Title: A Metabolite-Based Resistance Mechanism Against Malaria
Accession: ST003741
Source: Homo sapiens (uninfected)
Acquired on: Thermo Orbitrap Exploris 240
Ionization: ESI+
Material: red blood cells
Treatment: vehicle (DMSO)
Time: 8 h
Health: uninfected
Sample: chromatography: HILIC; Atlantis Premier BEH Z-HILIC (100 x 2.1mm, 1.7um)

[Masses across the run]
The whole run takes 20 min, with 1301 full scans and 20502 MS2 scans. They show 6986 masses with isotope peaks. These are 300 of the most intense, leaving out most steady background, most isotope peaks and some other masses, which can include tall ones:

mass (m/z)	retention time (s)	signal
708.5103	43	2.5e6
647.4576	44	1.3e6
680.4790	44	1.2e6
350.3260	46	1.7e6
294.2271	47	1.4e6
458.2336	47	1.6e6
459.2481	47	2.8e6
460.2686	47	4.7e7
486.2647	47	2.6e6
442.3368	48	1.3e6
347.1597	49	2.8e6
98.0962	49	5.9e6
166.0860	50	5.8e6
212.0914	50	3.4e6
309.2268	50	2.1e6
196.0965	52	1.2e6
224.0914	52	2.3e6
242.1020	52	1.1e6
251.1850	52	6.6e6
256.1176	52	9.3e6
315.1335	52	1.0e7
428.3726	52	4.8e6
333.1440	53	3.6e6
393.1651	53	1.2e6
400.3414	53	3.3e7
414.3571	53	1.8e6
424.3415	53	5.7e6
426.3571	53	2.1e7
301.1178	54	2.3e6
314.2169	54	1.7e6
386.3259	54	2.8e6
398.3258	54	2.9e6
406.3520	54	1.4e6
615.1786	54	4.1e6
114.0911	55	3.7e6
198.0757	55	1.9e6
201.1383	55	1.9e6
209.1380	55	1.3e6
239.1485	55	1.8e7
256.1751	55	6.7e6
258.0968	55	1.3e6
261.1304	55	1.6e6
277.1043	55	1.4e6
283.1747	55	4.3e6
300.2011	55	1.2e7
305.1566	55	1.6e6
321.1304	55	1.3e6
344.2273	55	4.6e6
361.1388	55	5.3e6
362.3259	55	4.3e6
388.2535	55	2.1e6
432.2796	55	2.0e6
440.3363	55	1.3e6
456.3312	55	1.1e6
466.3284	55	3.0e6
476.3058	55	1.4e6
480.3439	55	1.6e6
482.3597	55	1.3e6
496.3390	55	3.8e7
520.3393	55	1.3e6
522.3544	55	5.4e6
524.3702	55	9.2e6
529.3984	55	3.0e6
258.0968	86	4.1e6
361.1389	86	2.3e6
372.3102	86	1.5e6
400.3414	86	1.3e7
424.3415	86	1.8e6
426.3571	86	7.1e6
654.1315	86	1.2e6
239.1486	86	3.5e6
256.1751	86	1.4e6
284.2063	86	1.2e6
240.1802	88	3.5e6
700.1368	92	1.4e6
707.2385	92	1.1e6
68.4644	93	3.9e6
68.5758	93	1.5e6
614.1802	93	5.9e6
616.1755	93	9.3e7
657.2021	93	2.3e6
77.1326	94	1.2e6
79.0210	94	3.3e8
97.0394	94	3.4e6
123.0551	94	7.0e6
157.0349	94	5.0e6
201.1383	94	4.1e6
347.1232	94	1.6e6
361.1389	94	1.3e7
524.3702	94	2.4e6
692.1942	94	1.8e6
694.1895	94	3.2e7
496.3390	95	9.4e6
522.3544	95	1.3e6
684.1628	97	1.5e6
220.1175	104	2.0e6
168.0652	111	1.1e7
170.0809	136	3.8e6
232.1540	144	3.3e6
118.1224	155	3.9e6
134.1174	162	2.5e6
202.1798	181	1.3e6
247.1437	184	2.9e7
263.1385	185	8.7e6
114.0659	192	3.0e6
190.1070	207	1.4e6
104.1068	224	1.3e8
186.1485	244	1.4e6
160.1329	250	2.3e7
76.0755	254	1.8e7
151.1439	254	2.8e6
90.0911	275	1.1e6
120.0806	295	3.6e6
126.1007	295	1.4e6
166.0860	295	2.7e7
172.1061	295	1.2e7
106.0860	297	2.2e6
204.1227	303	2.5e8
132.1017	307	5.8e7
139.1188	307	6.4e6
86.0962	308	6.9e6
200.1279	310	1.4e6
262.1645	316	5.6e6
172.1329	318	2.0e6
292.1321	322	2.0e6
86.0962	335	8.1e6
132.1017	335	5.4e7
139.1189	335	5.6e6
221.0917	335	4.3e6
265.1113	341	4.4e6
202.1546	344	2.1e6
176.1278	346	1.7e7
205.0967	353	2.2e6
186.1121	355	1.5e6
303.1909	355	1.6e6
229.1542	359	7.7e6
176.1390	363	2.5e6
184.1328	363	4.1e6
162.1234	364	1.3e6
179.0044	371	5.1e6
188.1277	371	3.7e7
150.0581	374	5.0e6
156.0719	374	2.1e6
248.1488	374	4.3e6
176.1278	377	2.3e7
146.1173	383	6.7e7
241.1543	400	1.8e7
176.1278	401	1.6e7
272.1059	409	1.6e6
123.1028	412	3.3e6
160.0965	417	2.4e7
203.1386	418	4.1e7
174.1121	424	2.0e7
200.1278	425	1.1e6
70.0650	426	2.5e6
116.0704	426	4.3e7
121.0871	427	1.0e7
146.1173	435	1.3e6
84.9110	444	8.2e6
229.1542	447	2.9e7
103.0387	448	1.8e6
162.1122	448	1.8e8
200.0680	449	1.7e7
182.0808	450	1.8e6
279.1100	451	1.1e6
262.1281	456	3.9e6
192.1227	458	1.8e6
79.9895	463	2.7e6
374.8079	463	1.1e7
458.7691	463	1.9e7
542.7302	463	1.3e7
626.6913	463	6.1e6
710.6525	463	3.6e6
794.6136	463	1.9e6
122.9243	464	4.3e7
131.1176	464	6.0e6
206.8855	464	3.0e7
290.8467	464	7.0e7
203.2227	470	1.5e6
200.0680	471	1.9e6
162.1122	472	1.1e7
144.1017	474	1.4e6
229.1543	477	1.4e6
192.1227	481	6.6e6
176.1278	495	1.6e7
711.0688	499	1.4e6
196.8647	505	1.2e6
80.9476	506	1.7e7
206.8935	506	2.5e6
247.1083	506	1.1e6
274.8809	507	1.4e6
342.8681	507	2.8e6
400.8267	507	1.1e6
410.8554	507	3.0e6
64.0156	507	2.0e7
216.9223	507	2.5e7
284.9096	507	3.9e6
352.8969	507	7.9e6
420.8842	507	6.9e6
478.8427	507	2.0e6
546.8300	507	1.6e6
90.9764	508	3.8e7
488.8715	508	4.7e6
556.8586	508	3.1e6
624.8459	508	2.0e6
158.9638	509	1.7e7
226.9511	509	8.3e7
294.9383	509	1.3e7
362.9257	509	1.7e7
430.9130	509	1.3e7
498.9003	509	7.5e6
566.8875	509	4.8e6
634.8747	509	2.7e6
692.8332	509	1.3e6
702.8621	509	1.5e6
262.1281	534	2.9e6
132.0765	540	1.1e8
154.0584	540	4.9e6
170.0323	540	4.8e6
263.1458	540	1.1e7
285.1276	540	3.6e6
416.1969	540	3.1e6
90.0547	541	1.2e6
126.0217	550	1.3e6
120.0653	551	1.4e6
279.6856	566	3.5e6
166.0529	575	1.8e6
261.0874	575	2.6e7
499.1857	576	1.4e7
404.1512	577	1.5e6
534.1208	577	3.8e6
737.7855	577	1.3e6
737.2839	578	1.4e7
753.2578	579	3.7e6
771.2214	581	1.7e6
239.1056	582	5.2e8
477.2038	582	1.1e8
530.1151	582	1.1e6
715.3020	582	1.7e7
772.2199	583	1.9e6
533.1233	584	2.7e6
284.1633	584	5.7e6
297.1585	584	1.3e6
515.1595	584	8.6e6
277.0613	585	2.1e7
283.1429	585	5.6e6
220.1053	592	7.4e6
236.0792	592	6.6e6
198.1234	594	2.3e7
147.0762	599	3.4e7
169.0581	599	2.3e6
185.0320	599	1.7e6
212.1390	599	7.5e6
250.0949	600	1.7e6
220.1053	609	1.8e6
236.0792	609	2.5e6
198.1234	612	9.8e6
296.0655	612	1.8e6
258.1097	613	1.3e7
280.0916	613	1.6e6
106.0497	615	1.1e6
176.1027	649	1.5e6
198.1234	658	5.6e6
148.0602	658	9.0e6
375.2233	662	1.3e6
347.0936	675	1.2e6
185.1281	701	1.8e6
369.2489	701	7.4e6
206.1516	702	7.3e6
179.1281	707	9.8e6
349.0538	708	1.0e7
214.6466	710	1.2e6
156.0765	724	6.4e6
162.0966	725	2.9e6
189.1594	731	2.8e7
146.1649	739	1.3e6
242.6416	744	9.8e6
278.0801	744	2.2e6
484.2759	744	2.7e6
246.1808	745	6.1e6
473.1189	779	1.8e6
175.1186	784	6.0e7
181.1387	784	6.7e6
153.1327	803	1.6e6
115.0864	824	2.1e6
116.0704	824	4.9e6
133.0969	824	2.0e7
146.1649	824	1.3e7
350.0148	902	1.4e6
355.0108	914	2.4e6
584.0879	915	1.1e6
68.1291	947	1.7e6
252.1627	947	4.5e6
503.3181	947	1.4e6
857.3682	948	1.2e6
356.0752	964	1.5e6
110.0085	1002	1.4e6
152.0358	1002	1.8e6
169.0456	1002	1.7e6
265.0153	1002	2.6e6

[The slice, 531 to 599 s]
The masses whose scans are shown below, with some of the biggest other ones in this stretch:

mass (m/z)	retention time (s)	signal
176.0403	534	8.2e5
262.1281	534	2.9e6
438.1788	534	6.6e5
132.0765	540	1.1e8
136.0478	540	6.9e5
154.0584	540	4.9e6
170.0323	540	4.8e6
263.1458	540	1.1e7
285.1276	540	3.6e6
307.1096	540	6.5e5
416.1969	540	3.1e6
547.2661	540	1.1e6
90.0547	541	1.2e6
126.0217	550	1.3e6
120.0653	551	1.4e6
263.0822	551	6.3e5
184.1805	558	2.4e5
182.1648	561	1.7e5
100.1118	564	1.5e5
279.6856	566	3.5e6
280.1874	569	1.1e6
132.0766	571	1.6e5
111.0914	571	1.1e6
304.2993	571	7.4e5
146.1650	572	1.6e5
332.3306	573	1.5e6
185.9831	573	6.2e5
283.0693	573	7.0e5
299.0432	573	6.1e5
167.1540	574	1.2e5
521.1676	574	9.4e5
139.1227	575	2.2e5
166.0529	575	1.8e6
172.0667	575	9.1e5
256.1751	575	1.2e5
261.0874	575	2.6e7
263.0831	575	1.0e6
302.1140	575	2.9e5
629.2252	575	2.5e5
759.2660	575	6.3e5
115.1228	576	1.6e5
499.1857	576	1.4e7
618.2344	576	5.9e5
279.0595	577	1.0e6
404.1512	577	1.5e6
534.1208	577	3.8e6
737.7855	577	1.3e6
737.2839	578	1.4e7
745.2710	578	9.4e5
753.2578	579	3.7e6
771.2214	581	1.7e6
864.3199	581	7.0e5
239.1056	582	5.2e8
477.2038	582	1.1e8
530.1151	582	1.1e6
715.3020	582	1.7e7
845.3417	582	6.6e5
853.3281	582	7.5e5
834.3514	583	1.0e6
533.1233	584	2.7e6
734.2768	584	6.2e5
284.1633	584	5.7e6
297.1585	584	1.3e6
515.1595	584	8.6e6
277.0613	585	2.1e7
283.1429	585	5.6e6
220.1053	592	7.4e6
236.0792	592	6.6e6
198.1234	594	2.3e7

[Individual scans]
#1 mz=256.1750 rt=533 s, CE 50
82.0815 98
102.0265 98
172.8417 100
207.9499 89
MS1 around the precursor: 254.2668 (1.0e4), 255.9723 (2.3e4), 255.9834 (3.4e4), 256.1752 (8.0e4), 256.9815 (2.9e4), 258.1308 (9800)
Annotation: Ion formula C10H26NO6+; adduct and structure open. This ion alone may not settle the call. Some main peaks are unassigned, so the spectrum may be mixed.

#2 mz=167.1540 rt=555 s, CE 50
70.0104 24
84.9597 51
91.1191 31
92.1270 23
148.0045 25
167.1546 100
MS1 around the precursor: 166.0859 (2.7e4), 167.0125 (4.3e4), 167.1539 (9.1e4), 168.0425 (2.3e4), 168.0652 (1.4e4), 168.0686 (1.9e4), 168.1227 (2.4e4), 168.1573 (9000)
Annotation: Tentative composition C10H19N2+. Some main peaks are unassigned, so the spectrum may be mixed.

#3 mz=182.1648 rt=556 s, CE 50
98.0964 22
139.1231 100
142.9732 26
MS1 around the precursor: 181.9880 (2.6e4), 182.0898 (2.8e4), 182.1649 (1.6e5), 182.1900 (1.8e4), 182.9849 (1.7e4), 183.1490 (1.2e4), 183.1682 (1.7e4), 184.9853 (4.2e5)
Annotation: Likely formula C10H19N3 ([M+H]+, ion C10H20N3+). (p = 0.72).
Annotated peaks:
m/z 98.0964 C6H12N+ loss of C4H8N2
m/z 139.1231 C8H15N2+ loss of C2H5N

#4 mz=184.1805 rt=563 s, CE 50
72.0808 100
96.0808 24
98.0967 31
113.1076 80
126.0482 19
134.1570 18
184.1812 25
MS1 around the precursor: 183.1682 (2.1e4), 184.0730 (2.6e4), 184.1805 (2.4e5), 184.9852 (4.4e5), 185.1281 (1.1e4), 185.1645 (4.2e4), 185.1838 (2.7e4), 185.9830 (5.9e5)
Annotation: Ion formula C10H22N3+; adduct and structure open. (p = 1.00).
Annotated peaks:
m/z 72.0808 C4H10N+
m/z 96.0808 C6H10N+ loss of C4H12N2
m/z 98.0967 C6H12N+ loss of C4H10N2
m/z 113.1076 C6H13N2+ loss of C4H9N
m/z 184.1812 C10H22N3+ (precursor)

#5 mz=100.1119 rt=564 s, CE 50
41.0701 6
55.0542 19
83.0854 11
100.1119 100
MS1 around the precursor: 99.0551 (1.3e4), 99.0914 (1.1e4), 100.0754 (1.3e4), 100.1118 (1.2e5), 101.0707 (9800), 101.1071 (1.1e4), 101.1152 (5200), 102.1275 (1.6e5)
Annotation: Ion formula C6H14N+; adduct and structure open. (p = 1.00).
Annotated peaks:
m/z 55.0542 C4H7+ loss of C2H7N
m/z 83.0854 C6H11+ loss of NH3
m/z 100.1119 C6H14N+ (precursor)

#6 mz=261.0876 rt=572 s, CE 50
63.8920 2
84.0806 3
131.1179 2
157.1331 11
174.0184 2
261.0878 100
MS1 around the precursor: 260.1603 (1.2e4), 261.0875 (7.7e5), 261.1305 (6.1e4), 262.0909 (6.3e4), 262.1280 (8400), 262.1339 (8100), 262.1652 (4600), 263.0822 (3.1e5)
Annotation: 4-(2-Hydroxyethyl)-1-piperazineethanesulfonic acid, O=S(=O)(O)CCN1CCN(CCO)CC1; C8H18N2O4S, [M+Na]+. No standard was run. (p = 0.94). Class: Diazinanes.
Candidates for C8H18N2O4S [M+Na]+, with the chance of each:
4-(2-Hydroxyethyl)-1-piperazineethanesulfonic acid, O=S(=O)(O)CCN1CCN(CCO)CC1, p=94%
none of these, p=6%
Annotated peaks:
m/z 84.0806 C5H10N+
m/z 131.1179 C6H15N2O+ (*N1CCN(CCO)CC1)
m/z 157.1331 C8H17N2O+ (*CCN1CCN(CCO)CC1)
m/z 174.0184 C4H9NNaO3S+ loss of C4H9NO
m/z 261.0878 C8H18N2NaO4S+ (precursor)

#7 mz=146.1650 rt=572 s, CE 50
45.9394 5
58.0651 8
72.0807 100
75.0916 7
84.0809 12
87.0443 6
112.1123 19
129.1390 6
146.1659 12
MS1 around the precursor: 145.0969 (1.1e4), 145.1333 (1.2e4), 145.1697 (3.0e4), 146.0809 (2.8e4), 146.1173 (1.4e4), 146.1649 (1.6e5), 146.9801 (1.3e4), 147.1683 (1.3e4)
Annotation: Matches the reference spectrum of spermidine. Formula C7H19N3, ion [M+H]+, structure C(CCN)CNCCCN.
Annotated peaks:
m/z 58.0651 C3H8N+ loss of C4H12N2
m/z 72.0807 C4H10N+ (*CCCCN)
m/z 75.0916 C3H11N2+ loss of C4H9N
m/z 129.1390 C7H17N2+ loss of NH3
m/z 146.1659 C7H20N3+ (precursor)

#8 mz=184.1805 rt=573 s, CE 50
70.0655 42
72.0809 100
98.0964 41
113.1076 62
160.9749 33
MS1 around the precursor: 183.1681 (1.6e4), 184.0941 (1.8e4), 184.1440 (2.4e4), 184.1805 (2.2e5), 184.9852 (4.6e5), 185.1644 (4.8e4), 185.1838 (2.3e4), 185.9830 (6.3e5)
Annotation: Likely formula C10H21N3 ([M+H]+, ion C10H22N3+). (p = 0.74).
Annotated peaks:
m/z 70.0655 C4H8N+
m/z 72.0809 C4H10N+
m/z 98.0964 C6H12N+ loss of C4H10N2
m/z 113.1076 C6H13N2+ loss of C4H9N

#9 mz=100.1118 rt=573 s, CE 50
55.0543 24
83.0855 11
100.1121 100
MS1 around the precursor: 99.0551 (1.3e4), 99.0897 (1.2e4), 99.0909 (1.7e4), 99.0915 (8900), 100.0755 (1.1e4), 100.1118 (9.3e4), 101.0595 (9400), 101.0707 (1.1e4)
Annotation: Ion formula C6H14N+; adduct and structure open. (p = 1.00).
Annotated peaks:
m/z 55.0543 C4H7+ loss of C2H7N
m/z 83.0855 C6H11+ loss of NH3
m/z 100.1121 C6H14N+ (precursor)

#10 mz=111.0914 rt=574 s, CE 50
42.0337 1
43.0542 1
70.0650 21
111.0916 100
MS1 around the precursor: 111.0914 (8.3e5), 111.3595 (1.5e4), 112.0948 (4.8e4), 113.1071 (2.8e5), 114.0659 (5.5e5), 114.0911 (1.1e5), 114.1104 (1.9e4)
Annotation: Ion formula C6H11N2+; adduct and structure open. (p = 0.99).
Annotated peaks:
m/z 42.0337 C2H4N+ loss of C4H7N
m/z 70.0650 C4H8N+ loss of C2H3N
m/z 111.0916 C6H11N2+ (precursor)

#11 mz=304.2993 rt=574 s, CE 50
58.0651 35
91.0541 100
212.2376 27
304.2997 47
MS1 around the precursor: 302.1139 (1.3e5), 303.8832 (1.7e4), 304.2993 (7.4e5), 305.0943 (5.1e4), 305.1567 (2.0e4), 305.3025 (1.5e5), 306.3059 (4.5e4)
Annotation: Benzododecinium, CCCCCCCCCCCC[N+](C)(C)Cc1ccccc1 or a close isomer (C21H38N, [M]+). (p = 0.97). Class: Benzene and substituted derivatives.
Annotated peaks:
m/z 58.0651 C3H8N+
m/z 91.0541 C7H7+
m/z 212.2376 C14H30N+ loss of C7H8
m/z 304.2997 C21H38N+ (precursor)

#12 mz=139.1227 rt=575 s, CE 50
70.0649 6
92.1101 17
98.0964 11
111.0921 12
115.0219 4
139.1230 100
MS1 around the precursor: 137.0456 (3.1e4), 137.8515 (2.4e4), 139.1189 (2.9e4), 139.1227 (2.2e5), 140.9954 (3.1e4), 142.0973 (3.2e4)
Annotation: Ion formula C8H15N2+; adduct and structure open. (p = 0.99).
Annotated peaks:
m/z 70.0649 C4H8N+ loss of C4H7N
m/z 98.0964 C6H12N+ loss of C2H3N
m/z 111.0921 C6H11N2+ loss of C2H4
m/z 139.1230 C8H15N2+ (precursor)

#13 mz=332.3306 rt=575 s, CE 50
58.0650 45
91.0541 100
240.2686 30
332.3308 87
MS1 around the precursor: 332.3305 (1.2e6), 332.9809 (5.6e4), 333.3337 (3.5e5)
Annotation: Ion formula C23H42N+; adduct and structure open. (p = 1.00).
Annotated peaks:
m/z 58.0650 C3H8N+
m/z 91.0541 C7H7+
m/z 240.2686 C16H34N+ loss of C7H8
m/z 332.3308 C23H42N+ (precursor)

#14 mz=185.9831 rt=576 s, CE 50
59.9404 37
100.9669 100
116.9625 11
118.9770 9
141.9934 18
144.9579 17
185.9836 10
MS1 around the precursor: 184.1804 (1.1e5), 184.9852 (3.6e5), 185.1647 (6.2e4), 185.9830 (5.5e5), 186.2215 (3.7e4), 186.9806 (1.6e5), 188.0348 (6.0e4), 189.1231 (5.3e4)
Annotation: Reads as inorganic or metal-containing ion. (p = 0.80)

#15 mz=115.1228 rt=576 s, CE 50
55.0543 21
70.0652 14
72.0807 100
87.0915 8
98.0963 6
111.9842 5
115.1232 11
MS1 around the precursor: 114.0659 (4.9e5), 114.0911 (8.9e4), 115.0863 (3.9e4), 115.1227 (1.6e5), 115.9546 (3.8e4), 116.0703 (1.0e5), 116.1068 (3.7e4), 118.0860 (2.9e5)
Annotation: Likely formula C6H14N2 ([M+H]+, ion C6H15N2+). (p = 0.74).
Candidates for C6H14N2 [M+H]+, with the chance of each:
2,4,5-trimethylimidazolidine, CC1NC(C)C(C)N1, p=5%
2-methyl-1,3-diazepane, CC1NCCCCN1, p=4%
N'-ethenylbutane-1,4-diamine, C=CNCCCCN, p=4%
2-(aziridin-1-yl)-2-methylpropan-1-amine, CC(C)(CN)N1CC1, p=3%
none of these, p=84%
Annotated peaks:
m/z 55.0543 C4H7+ loss of C2H8N2
m/z 70.0652 C4H8N+ loss of C2H7N
m/z 72.0807 C4H10N+ loss of C2H5N
m/z 87.0915 C4H11N2+ loss of C2H4
m/z 98.0963 C6H12N+ loss of NH3
m/z 115.1232 C6H15N2+ (precursor)

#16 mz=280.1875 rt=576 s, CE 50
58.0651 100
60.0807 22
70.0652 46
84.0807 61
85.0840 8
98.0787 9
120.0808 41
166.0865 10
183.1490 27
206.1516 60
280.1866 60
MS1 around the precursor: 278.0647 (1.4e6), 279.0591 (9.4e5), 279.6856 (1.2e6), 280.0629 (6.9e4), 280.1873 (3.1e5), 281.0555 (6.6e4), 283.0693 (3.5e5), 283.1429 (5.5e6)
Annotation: Reads as multiply charged ion. This ion alone may not settle the call. (p = 0.90)

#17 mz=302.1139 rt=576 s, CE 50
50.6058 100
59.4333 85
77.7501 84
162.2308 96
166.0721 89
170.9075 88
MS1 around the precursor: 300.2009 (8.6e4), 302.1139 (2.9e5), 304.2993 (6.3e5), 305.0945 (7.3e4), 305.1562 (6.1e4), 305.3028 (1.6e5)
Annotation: Ion formula C10H21N3NaO4S+; adduct and structure open. This ion alone may not settle the call. Some main peaks are unassigned, so the spectrum may be mixed.

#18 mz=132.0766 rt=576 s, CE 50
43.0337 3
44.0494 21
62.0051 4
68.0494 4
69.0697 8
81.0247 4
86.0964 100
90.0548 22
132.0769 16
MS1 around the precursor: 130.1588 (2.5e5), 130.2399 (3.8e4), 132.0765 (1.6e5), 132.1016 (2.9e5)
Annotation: Ion formula C4H10N3O2+; adduct and structure open. Some main peaks are unassigned, so the spectrum may be mixed. The spectrum may be mixed.

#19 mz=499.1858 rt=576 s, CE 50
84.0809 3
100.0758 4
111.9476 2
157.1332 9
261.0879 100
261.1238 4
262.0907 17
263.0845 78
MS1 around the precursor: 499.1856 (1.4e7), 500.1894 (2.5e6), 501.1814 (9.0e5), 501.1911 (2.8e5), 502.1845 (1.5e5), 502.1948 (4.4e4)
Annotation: Appears at about the same time as scan 6, and the two masses fit one molecule, C8H18N2O4S, as [M+Na]+ there and [2M+Na]+ here. The ion is then C16H36N4NaO8S2+.
Annotated peaks:
m/z 157.1332 C8H17N2O+

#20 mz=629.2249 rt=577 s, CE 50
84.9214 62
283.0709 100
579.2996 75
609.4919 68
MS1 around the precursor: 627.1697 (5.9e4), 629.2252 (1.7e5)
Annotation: Tentative composition C36H34N2NaO7+. This ion alone may not settle the call. Some main peaks are unassigned, so the spectrum may be mixed.

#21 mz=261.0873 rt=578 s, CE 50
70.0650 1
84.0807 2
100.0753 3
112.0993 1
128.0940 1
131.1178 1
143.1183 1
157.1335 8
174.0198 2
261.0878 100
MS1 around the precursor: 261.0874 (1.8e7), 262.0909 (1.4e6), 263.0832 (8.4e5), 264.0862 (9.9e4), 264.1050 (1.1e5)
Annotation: 4-(2-Hydroxyethyl)-1-piperazineethanesulfonic acid, O=S(=O)(O)CCN1CCN(CCO)CC1; C8H18N2O4S, [M+Na]+. No standard was run. (p = 0.98).
Candidates for C8H18N2O4S [M+Na]+, with the chance of each:
4-(2-Hydroxyethyl)-1-piperazineethanesulfonic acid, O=S(=O)(O)CCN1CCN(CCO)CC1, p=98%
none of these, p=2%
Annotated peaks:
m/z 70.0650 C4H8N+
m/z 84.0807 C5H10N+
m/z 100.0753 C5H10NO+
m/z 131.1178 C6H15N2O+ (*N1CCN(CCO)CC1)
m/z 143.1183 C7H15N2O+ (*CN1CCN(CCO)CC1)
m/z 157.1335 C8H17N2O+ (*CCN1CCN(CCO)CC1)
m/z 174.0198 C4H9NNaO3S+ loss of C4H9NO
m/z 261.0878 C8H18N2NaO4S+ (precursor)

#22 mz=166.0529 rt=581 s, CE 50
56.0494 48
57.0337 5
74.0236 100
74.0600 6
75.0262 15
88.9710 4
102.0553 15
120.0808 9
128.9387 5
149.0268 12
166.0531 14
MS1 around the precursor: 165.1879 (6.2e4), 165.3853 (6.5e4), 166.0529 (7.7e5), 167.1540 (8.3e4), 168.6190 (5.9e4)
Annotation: [M+H]+ of Methionine sulfoxide (C5H11NO3S); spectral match. CS(=O)CCC(N)C(=O)O. (Organic acids and derivatives / Carboxylic acids and derivatives).
Annotated peaks:
m/z 56.0494 C3H6N+
m/z 74.0236 C2H4NO2+ loss of C3H8OS
m/z 74.0600 C3H8NO+ loss of C2H4O2S
m/z 102.0553 C4H8NO2+ (*CCC(N)C(=O)O)
m/z 149.0268 C5H9O3S+ loss of NH3
m/z 166.0531 C5H12NO3S+ (precursor)

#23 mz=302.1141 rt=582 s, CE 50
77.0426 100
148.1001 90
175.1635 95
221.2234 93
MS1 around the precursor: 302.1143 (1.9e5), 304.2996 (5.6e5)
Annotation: Ion formula C10H21N3NaO4S+; adduct and structure open. This ion alone may not settle the call. (p = 0.94).
Annotated peaks:
m/z 77.0426 C3H9S+
m/z 148.1001 C9H12N2+•

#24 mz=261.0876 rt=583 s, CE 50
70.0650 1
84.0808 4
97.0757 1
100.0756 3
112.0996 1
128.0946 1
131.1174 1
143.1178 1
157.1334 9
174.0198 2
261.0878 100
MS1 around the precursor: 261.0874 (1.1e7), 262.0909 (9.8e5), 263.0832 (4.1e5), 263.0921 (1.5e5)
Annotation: 4-(2-Hydroxyethyl)-1-piperazineethanesulfonic acid, O=S(=O)(O)CCN1CCN(CCO)CC1; C8H18N2O4S, [M+Na]+. No standard was run. (p = 0.98). Class: Diazinanes.
Candidates for C8H18N2O4S [M+Na]+, with the chance of each:
4-(2-Hydroxyethyl)-1-piperazineethanesulfonic acid, O=S(=O)(O)CCN1CCN(CCO)CC1, p=98%
none of these, p=2%
Annotated peaks:
m/z 70.0650 C4H8N+
m/z 84.0808 C5H10N+
m/z 97.0757 C5H9N2+
m/z 100.0756 C5H10NO+
m/z 131.1174 C6H15N2O+ (*N1CCN(CCO)CC1)
m/z 143.1178 C7H15N2O+ (*CN1CCN(CCO)CC1)
m/z 157.1334 C8H17N2O+ (*CCN1CCN(CCO)CC1)
m/z 174.0198 C4H9NNaO3S+ loss of C4H9NO
m/z 261.0878 C8H18N2NaO4S+ (precursor)

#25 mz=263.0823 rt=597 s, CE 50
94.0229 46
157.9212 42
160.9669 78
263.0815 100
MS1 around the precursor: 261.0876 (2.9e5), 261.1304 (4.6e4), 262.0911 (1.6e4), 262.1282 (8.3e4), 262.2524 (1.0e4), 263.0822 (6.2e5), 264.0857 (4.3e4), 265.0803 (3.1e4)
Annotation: Ion formula C8H20KN2O3S+; adduct and structure open. This ion alone may not settle the call.

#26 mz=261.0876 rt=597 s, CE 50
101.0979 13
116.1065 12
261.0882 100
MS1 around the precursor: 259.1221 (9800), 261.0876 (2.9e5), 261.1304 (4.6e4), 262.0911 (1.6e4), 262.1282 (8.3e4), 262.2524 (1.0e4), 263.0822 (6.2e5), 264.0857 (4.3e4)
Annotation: Tentative composition C8H18N2NaO4S+. This scan alone may not settle the call.

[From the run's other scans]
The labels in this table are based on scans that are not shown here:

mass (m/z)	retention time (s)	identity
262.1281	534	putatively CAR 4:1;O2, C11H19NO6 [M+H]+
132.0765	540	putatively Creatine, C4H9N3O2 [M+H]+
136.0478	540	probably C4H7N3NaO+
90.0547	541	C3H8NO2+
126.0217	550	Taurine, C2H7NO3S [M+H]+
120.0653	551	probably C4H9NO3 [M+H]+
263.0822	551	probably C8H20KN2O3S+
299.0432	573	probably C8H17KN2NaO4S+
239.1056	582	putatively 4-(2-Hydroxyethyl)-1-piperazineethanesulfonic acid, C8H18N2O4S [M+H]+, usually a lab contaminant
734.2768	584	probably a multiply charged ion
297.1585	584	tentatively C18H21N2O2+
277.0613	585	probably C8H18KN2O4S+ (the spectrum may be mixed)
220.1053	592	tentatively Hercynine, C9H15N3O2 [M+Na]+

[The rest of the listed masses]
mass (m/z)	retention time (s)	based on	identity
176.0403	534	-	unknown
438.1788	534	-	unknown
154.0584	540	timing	probably [M+Na]+ of the molecule that gives 132.0765 (putatively Creatine)
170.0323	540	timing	probably [M+K]+ of the molecule that gives 132.0765 (putatively Creatine)
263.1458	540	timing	probably [2M+H]+ of the molecule that gives 132.0765 (putatively Creatine)
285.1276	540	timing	probably [2M+Na]+ of the molecule that gives 132.0765 (putatively Creatine)
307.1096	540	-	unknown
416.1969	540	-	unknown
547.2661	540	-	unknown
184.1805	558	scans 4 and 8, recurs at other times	probably C10H21N3 [M+H]+ (perhaps background, or a peak's tail)
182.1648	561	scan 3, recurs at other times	probably C10H19N3 [M+H]+ (perhaps background, or a peak's tail)
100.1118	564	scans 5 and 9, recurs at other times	C6H14N+ (perhaps background, or a peak's tail)
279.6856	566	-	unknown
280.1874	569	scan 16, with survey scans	probably an isotope peak of 279.6856
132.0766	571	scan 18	probably C4H10N3O2+ (the spectrum may be mixed)
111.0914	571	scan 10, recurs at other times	C6H11N2+ (perhaps background, or a peak's tail)
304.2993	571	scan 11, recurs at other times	Benzododecinium or an isomer, C21H38N [M]+, usually a lab contaminant (perhaps background, or a peak's tail)
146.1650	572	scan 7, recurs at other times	putatively spermidine, C7H19N3 [M+H]+ (perhaps background, or a peak's tail)
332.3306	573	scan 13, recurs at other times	C23H42N+ (perhaps background, or a peak's tail)
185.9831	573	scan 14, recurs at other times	probably an inorganic or metal-containing ion (perhaps background, or a peak's tail)
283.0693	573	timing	probably [M+2Na-H]+ of the molecule that gives 261.0874 (C8H18N2O4S), usually a lab contaminant
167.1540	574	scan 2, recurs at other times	tentatively C10H19N2+ (the spectrum may be mixed) (perhaps background, or a peak's tail)
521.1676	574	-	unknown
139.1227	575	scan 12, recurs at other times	C8H15N2+ (perhaps background, or a peak's tail)
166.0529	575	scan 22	putatively Methionine sulfoxide, C5H11NO3S [M+H]+
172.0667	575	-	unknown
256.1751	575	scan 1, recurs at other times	probably C10H26NO6+ (the spectrum may be mixed) (perhaps background, or a peak's tail)
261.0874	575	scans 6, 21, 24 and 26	4-(2-Hydroxyethyl)-1-piperazineethanesulfonic acid, C8H18N2O4S [M+Na]+, usually a lab contaminant
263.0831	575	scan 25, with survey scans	probably an isotope peak of 261.0874, and not the ion that its scan alone suggests
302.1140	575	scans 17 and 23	probably C10H21N3NaO4S+ (the spectrum may be mixed)
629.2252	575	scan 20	tentatively C36H34N2NaO7+ (the spectrum may be mixed)
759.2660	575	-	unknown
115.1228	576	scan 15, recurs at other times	probably C6H14N2 [M+H]+ (perhaps background, or a peak's tail)
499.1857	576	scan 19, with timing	probably [2M+Na]+ of the molecule that gives 261.0874 (C8H18N2O4S), usually a lab contaminant
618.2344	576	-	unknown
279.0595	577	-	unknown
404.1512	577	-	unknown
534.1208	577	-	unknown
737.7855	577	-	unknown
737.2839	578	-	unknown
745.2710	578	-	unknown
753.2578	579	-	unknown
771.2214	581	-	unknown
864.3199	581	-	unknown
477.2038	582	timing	probably [2M+H]+ of the molecule that gives 239.1056 (C8H18N2O4S), usually a lab contaminant
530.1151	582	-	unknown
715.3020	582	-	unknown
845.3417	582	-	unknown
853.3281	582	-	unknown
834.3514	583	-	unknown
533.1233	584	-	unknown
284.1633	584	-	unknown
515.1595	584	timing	probably [2M+K]+ of the molecule that gives 239.1056 (C8H18N2O4S), usually a lab contaminant
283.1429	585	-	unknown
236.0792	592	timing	probably [M+K]+ of the molecule that gives 220.1053 (tentatively Hercynine)
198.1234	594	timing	probably [M+H]+ of the molecule that gives 220.1053 (tentatively Hercynine)

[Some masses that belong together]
- At 540 s, 5 masses probably come from one molecule, putatively Creatine (C4H9N3O2): 132.0765 [M+H]+, 154.0584 [M+Na]+, 170.0323 [M+K]+, 263.1458 [2M+H]+ and 285.1276 [2M+Na]+.
- At 575 s, 3 masses probably come from one molecule, 4-(2-Hydroxyethyl)-1-piperazineethanesulfonic acid (C8H18N2O4S), usually a lab contaminant: 261.0874 [M+Na]+, 283.0693 [M+2Na-H]+ and 499.1857 [2M+Na]+.
- At 582 s, 3 masses probably come from one molecule, putatively 4-(2-Hydroxyethyl)-1-piperazineethanesulfonic acid (C8H18N2O4S), usually a lab contaminant: 239.1056 [M+H]+, 477.2038 [2M+H]+ and 515.1595 [2M+K]+.
- At 592 s, 3 masses probably come from one molecule, tentatively Hercynine (C9H15N3O2): 220.1053 [M+Na]+, 198.1234 [M+H]+ and 236.0792 [M+K]+.